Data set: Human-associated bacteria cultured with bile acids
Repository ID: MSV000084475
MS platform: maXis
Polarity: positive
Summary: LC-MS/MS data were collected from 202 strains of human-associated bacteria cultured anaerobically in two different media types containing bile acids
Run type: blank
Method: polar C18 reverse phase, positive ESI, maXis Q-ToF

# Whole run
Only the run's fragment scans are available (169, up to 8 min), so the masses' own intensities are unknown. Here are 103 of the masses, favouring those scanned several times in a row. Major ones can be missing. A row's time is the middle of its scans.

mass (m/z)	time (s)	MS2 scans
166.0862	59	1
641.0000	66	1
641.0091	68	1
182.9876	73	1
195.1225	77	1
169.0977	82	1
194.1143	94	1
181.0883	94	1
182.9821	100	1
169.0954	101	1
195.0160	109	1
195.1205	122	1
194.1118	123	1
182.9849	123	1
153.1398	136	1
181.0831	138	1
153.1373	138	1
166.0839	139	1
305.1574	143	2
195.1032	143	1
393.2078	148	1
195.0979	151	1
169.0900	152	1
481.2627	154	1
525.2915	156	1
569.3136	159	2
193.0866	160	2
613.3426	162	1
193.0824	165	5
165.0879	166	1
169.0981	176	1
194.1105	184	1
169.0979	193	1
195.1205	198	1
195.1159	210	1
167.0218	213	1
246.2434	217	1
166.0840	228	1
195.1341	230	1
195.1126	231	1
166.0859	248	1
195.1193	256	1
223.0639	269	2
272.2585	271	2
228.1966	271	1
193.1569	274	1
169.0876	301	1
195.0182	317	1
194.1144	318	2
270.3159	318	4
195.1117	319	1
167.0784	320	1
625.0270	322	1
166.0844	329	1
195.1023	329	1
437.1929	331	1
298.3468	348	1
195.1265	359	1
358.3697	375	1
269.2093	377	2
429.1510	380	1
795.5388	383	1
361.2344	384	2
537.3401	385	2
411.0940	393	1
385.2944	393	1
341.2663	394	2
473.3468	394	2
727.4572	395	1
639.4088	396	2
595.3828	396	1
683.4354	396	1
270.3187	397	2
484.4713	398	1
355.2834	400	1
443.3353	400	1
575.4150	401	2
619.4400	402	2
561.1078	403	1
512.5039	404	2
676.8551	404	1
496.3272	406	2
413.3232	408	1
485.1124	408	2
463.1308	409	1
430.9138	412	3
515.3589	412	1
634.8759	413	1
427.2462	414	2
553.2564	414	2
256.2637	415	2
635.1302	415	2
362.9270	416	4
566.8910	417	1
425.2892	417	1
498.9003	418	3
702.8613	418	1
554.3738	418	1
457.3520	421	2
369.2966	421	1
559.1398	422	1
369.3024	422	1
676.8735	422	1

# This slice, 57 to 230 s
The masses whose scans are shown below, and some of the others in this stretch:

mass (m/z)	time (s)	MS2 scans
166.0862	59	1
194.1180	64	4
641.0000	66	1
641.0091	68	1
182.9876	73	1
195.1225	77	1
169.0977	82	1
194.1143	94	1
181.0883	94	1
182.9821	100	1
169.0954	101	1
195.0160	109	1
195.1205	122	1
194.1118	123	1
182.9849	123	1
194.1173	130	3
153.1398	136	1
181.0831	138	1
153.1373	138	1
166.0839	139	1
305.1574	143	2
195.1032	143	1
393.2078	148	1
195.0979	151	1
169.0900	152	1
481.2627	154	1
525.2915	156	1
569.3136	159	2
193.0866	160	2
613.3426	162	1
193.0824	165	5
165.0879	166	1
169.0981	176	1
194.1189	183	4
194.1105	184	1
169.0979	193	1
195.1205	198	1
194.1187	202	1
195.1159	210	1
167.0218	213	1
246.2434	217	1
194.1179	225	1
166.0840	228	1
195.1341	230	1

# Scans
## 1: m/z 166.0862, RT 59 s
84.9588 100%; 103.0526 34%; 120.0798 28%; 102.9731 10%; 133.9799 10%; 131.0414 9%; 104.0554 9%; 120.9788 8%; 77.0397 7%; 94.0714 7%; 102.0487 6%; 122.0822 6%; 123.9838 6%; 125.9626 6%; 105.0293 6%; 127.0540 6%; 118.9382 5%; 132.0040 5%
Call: The ion is C9H12NO2+. A better scan would help confirm this. Much of the strong signal is not assigned to this ion.

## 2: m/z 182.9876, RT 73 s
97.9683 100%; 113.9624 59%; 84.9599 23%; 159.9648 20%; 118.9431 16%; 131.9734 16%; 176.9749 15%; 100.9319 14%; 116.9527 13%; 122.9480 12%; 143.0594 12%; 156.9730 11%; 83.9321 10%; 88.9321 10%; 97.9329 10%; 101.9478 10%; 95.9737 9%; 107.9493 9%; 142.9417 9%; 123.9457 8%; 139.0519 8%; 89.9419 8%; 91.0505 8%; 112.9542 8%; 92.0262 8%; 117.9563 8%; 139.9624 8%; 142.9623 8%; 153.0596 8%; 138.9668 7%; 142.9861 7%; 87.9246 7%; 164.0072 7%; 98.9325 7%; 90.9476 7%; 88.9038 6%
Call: Ion formula probably C9H4NaOS+. Much of the strong signal is not assigned to this ion.

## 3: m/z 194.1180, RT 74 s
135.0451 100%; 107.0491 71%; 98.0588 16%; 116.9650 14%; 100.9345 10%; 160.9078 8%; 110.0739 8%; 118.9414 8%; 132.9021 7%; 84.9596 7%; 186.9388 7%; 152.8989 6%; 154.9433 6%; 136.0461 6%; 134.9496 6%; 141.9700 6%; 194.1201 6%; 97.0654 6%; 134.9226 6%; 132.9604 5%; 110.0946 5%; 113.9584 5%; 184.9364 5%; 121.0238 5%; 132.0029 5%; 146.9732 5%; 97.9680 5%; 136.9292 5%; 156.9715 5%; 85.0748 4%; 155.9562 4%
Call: The ion is C11H16NO2+.

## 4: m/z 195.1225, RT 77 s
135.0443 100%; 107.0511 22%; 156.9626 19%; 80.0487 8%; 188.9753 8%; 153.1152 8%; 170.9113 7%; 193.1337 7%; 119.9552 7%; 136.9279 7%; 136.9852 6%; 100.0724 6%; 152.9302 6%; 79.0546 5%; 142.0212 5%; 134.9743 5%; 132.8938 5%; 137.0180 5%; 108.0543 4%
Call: Small ions: 80.0487 C5H6N+, 79.0546 C6H7+. No formula scored well. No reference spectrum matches.

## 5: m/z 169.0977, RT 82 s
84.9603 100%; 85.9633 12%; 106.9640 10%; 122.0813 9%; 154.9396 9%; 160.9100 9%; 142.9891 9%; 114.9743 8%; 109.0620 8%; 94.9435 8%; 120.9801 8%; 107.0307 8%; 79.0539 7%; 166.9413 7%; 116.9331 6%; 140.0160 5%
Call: Ion formula probably C8H13N2O2+. A better scan would help confirm this. Much of the strong signal is not assigned to this ion.

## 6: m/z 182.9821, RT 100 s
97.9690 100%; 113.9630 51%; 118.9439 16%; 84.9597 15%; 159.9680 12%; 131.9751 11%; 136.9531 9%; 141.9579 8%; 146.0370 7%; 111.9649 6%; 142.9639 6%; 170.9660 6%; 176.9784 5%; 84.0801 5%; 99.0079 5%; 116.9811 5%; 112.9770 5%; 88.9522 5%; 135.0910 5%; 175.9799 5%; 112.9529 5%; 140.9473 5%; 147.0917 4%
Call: Reads as inorganic or metal-containing ion. (p = 0.80)

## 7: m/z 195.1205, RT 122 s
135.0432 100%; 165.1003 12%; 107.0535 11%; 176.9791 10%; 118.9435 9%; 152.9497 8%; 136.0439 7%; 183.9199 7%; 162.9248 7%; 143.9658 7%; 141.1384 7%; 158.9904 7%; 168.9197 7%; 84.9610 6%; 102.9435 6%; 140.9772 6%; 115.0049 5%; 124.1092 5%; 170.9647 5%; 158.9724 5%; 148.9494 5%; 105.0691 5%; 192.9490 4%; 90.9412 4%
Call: Ion formula probably C11H16NO2+. What was isolated is the M+1 isotope of that ion. (p = 0.83)

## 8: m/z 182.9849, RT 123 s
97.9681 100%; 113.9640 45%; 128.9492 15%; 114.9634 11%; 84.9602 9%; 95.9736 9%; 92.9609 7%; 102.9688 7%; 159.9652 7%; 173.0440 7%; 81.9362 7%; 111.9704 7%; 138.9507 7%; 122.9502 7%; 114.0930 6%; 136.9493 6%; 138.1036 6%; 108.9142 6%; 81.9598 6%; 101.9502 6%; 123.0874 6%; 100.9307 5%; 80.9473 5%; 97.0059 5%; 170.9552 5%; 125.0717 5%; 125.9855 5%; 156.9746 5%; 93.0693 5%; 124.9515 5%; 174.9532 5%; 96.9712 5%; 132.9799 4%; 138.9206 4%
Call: Reads as inorganic or metal-containing ion. (p = 0.65)

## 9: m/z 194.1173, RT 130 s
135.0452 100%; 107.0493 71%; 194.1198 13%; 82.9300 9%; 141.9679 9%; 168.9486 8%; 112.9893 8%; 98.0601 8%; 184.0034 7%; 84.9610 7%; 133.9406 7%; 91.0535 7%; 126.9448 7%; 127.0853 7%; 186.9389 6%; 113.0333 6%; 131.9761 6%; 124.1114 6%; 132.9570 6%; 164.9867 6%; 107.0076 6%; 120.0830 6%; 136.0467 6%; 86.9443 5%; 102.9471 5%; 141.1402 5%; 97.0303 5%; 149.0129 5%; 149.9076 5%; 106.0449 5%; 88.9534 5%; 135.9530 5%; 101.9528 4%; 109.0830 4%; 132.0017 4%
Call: The ion is C11H16NO2+.

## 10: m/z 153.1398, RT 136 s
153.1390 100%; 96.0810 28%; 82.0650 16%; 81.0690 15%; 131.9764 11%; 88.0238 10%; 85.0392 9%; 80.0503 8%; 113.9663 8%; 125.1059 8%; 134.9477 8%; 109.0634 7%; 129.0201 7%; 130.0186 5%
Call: Small ions: 96.0810 C6H10N+, 82.0650 C5H8N+, 80.0503 C5H6N+. No formula scored well. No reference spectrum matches.

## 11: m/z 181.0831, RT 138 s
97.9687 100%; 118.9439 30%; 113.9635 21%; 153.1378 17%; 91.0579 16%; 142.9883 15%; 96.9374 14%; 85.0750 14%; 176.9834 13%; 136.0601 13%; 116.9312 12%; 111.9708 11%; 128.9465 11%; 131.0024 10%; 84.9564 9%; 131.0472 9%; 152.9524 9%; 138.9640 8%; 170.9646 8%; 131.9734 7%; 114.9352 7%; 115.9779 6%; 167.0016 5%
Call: Reads as inorganic or metal-containing ion. A better scan would help confirm this. (p = 0.73)

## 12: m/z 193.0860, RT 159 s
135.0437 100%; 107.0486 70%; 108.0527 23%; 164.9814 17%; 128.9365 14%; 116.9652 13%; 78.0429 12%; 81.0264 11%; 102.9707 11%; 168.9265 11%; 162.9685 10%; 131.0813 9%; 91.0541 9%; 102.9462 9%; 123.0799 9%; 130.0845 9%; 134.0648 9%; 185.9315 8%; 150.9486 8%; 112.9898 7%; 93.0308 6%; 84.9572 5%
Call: Likely formula C11H12O3 ([M+H]+, ion C11H13O3+). (p = 0.81).
Peak formulas, by exact mass: m/z 135.0437 C8H7O2+ (loss of C3H6O); m/z 123.0799 C8H11O+ (loss of C3H2O2); m/z 107.0486 C7H7O+ (loss of C4H6O2); m/z 91.0541 C7H7+
Candidates for C11H12O3 [M+H]+, with the chance of each: Piperonyl acetone, CC(=O)CCc1ccc2c(c1)OCO2 (17%); Helional, CC(C=O)Cc1ccc2c(c1)OCO2 (4%); something else (79%)

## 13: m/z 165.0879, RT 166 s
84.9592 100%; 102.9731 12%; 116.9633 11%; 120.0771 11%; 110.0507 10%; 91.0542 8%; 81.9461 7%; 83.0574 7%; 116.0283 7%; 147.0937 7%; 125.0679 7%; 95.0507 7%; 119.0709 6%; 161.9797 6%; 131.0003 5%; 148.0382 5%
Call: Small ions: 119.0709 C5H11O3+, 91.0542 C7H7+. No formula scored well. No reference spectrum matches.

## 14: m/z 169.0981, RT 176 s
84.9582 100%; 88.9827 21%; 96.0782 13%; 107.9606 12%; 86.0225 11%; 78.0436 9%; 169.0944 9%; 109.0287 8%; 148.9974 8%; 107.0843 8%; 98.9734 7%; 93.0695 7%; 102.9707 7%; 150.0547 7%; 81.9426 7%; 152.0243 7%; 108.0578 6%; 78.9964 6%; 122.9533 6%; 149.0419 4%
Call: Ion formula probably C8H13N2O2+. A better scan would help confirm this. Much of the strong signal is not assigned to this ion.

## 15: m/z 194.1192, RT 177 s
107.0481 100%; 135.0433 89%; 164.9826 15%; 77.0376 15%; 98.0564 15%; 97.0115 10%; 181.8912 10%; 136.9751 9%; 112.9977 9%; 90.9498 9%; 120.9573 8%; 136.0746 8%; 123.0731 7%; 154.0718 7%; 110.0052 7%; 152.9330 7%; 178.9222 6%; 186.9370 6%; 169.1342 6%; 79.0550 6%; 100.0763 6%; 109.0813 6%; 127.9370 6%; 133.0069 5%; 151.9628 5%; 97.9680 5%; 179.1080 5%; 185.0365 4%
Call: Small ions: 100.0763 C5H10NO+, 79.0550 C6H7+. No formula scored well. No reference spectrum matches.

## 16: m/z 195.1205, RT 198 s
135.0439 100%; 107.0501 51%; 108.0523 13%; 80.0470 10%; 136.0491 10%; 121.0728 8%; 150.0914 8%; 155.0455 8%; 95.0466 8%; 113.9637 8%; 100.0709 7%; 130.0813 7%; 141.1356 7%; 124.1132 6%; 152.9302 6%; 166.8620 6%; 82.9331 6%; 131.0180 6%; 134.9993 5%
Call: The ion is C11H16NO2+. What was isolated is the M+1 isotope of that ion. (p = 0.91)

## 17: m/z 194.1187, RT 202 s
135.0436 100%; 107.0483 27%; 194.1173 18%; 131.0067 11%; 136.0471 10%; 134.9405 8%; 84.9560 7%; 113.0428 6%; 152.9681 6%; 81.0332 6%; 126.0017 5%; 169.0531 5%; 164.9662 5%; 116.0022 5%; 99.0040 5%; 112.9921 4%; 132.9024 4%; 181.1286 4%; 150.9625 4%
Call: The ion is C11H16NO2+. A better scan would help confirm this. (p = 0.94).
Peak formulas, by exact mass: m/z 194.1173 C11H16NO2+ (precursor); m/z 135.0436 C8H7O2+ (loss of C3H9N); m/z 107.0483 C7H7O+ (loss of C4H9NO); m/z 81.0332 C5H5O+
Candidates, with the chance of each: (4-carboxyphenyl)methyl-trimethylazanium, C[N+](C)(C)Cc1ccc(C(=O)O)cc1 as [M]+ (11%); 2-phenyl-2-(trimethylazaniumyl)acetate, C[N+](C)(C)C(C(=O)[O-])c1ccccc1 as [M+H]+ (3%); C[N+](C)(C)CC(=O)c1ccc(O)cc1 as [M]+ (in silico) (3%); something else (83%)

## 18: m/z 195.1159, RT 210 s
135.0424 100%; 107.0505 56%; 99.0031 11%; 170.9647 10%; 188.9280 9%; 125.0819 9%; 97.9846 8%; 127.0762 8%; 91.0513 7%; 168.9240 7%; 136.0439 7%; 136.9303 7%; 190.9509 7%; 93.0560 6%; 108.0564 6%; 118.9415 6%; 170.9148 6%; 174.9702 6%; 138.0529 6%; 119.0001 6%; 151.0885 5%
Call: No formula scored well. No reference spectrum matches.

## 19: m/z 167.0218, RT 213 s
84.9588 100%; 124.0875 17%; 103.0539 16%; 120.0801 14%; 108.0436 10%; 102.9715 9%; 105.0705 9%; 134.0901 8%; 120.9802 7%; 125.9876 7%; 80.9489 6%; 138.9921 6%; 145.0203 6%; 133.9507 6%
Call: No formula scored well. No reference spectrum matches.

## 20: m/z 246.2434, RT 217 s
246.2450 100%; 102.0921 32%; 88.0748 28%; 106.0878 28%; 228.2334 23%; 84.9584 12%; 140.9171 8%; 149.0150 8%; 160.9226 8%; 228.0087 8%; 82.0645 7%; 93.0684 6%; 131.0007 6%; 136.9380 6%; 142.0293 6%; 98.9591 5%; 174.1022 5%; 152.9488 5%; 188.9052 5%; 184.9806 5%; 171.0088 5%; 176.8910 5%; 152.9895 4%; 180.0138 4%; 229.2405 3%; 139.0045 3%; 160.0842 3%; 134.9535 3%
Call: Precursor loses H2O to 228.2334. Small ions: 102.0921 C5H12NO+, 88.0748 C4H10NO+. No formula scored well. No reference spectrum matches.

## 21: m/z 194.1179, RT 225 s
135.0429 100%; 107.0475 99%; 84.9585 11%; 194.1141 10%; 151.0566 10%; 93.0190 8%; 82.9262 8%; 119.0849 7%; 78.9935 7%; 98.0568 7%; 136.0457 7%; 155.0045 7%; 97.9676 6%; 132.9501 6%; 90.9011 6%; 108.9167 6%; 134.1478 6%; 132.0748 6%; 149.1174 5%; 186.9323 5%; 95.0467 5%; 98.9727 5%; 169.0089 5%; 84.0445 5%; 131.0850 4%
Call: The ion is C11H16NO2+. A better scan would help confirm this.

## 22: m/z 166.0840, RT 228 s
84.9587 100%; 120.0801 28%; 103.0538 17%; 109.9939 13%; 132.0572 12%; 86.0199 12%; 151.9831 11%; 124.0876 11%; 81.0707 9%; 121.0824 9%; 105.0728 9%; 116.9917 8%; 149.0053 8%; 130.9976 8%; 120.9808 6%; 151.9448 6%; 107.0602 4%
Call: Small ions: 120.0801 C8H10N+, 103.0538 C8H7+, 81.0707 C6H9+. Commonly read as 120.0801 (phenylalanine immonium), though other structures fit. No formula scored well. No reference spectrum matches.

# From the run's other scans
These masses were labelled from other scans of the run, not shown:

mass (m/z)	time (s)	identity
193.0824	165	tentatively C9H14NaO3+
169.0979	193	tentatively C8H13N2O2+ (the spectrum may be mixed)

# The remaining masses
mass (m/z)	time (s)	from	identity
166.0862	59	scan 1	probably C9H12NO2+ (the spectrum may be mixed)
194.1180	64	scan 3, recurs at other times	probably C11H16NO2+ (perhaps background, or a peak's tail)
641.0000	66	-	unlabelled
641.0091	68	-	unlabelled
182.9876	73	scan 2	tentatively C9H4NaOS+ (the spectrum may be mixed)
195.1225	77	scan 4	unlabelled
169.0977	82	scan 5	tentatively C8H13N2O2+ (the spectrum may be mixed)
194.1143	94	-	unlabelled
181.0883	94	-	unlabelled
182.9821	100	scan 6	probably an inorganic or metal-containing ion
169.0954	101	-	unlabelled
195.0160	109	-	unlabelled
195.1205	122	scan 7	perhaps an isotope peak of C11H16NO2+
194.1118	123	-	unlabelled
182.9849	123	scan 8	probably an inorganic or metal-containing ion
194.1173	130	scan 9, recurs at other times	probably C11H16NO2+ (perhaps background, or a peak's tail)
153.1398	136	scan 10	unlabelled
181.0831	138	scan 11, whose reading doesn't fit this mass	unlabelled
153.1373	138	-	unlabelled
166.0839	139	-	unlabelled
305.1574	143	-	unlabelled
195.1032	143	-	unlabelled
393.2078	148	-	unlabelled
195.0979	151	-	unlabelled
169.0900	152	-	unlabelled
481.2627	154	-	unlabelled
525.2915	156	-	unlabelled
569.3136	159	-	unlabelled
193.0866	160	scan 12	probably C11H12O3 [M+H]+
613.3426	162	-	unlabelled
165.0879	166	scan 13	unlabelled
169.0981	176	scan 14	tentatively C8H13N2O2+ (the spectrum may be mixed)
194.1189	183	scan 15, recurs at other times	unlabelled (perhaps background, or a peak's tail)
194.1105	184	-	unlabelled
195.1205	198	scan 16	perhaps an isotope peak of C11H16NO2+
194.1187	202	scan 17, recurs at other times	probably C11H16NO2+ (perhaps background, or a peak's tail)
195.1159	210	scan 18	unlabelled
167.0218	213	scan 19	unlabelled
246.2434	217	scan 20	unlabelled
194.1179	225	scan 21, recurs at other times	probably C11H16NO2+ (perhaps background, or a peak's tail)
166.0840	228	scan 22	unlabelled
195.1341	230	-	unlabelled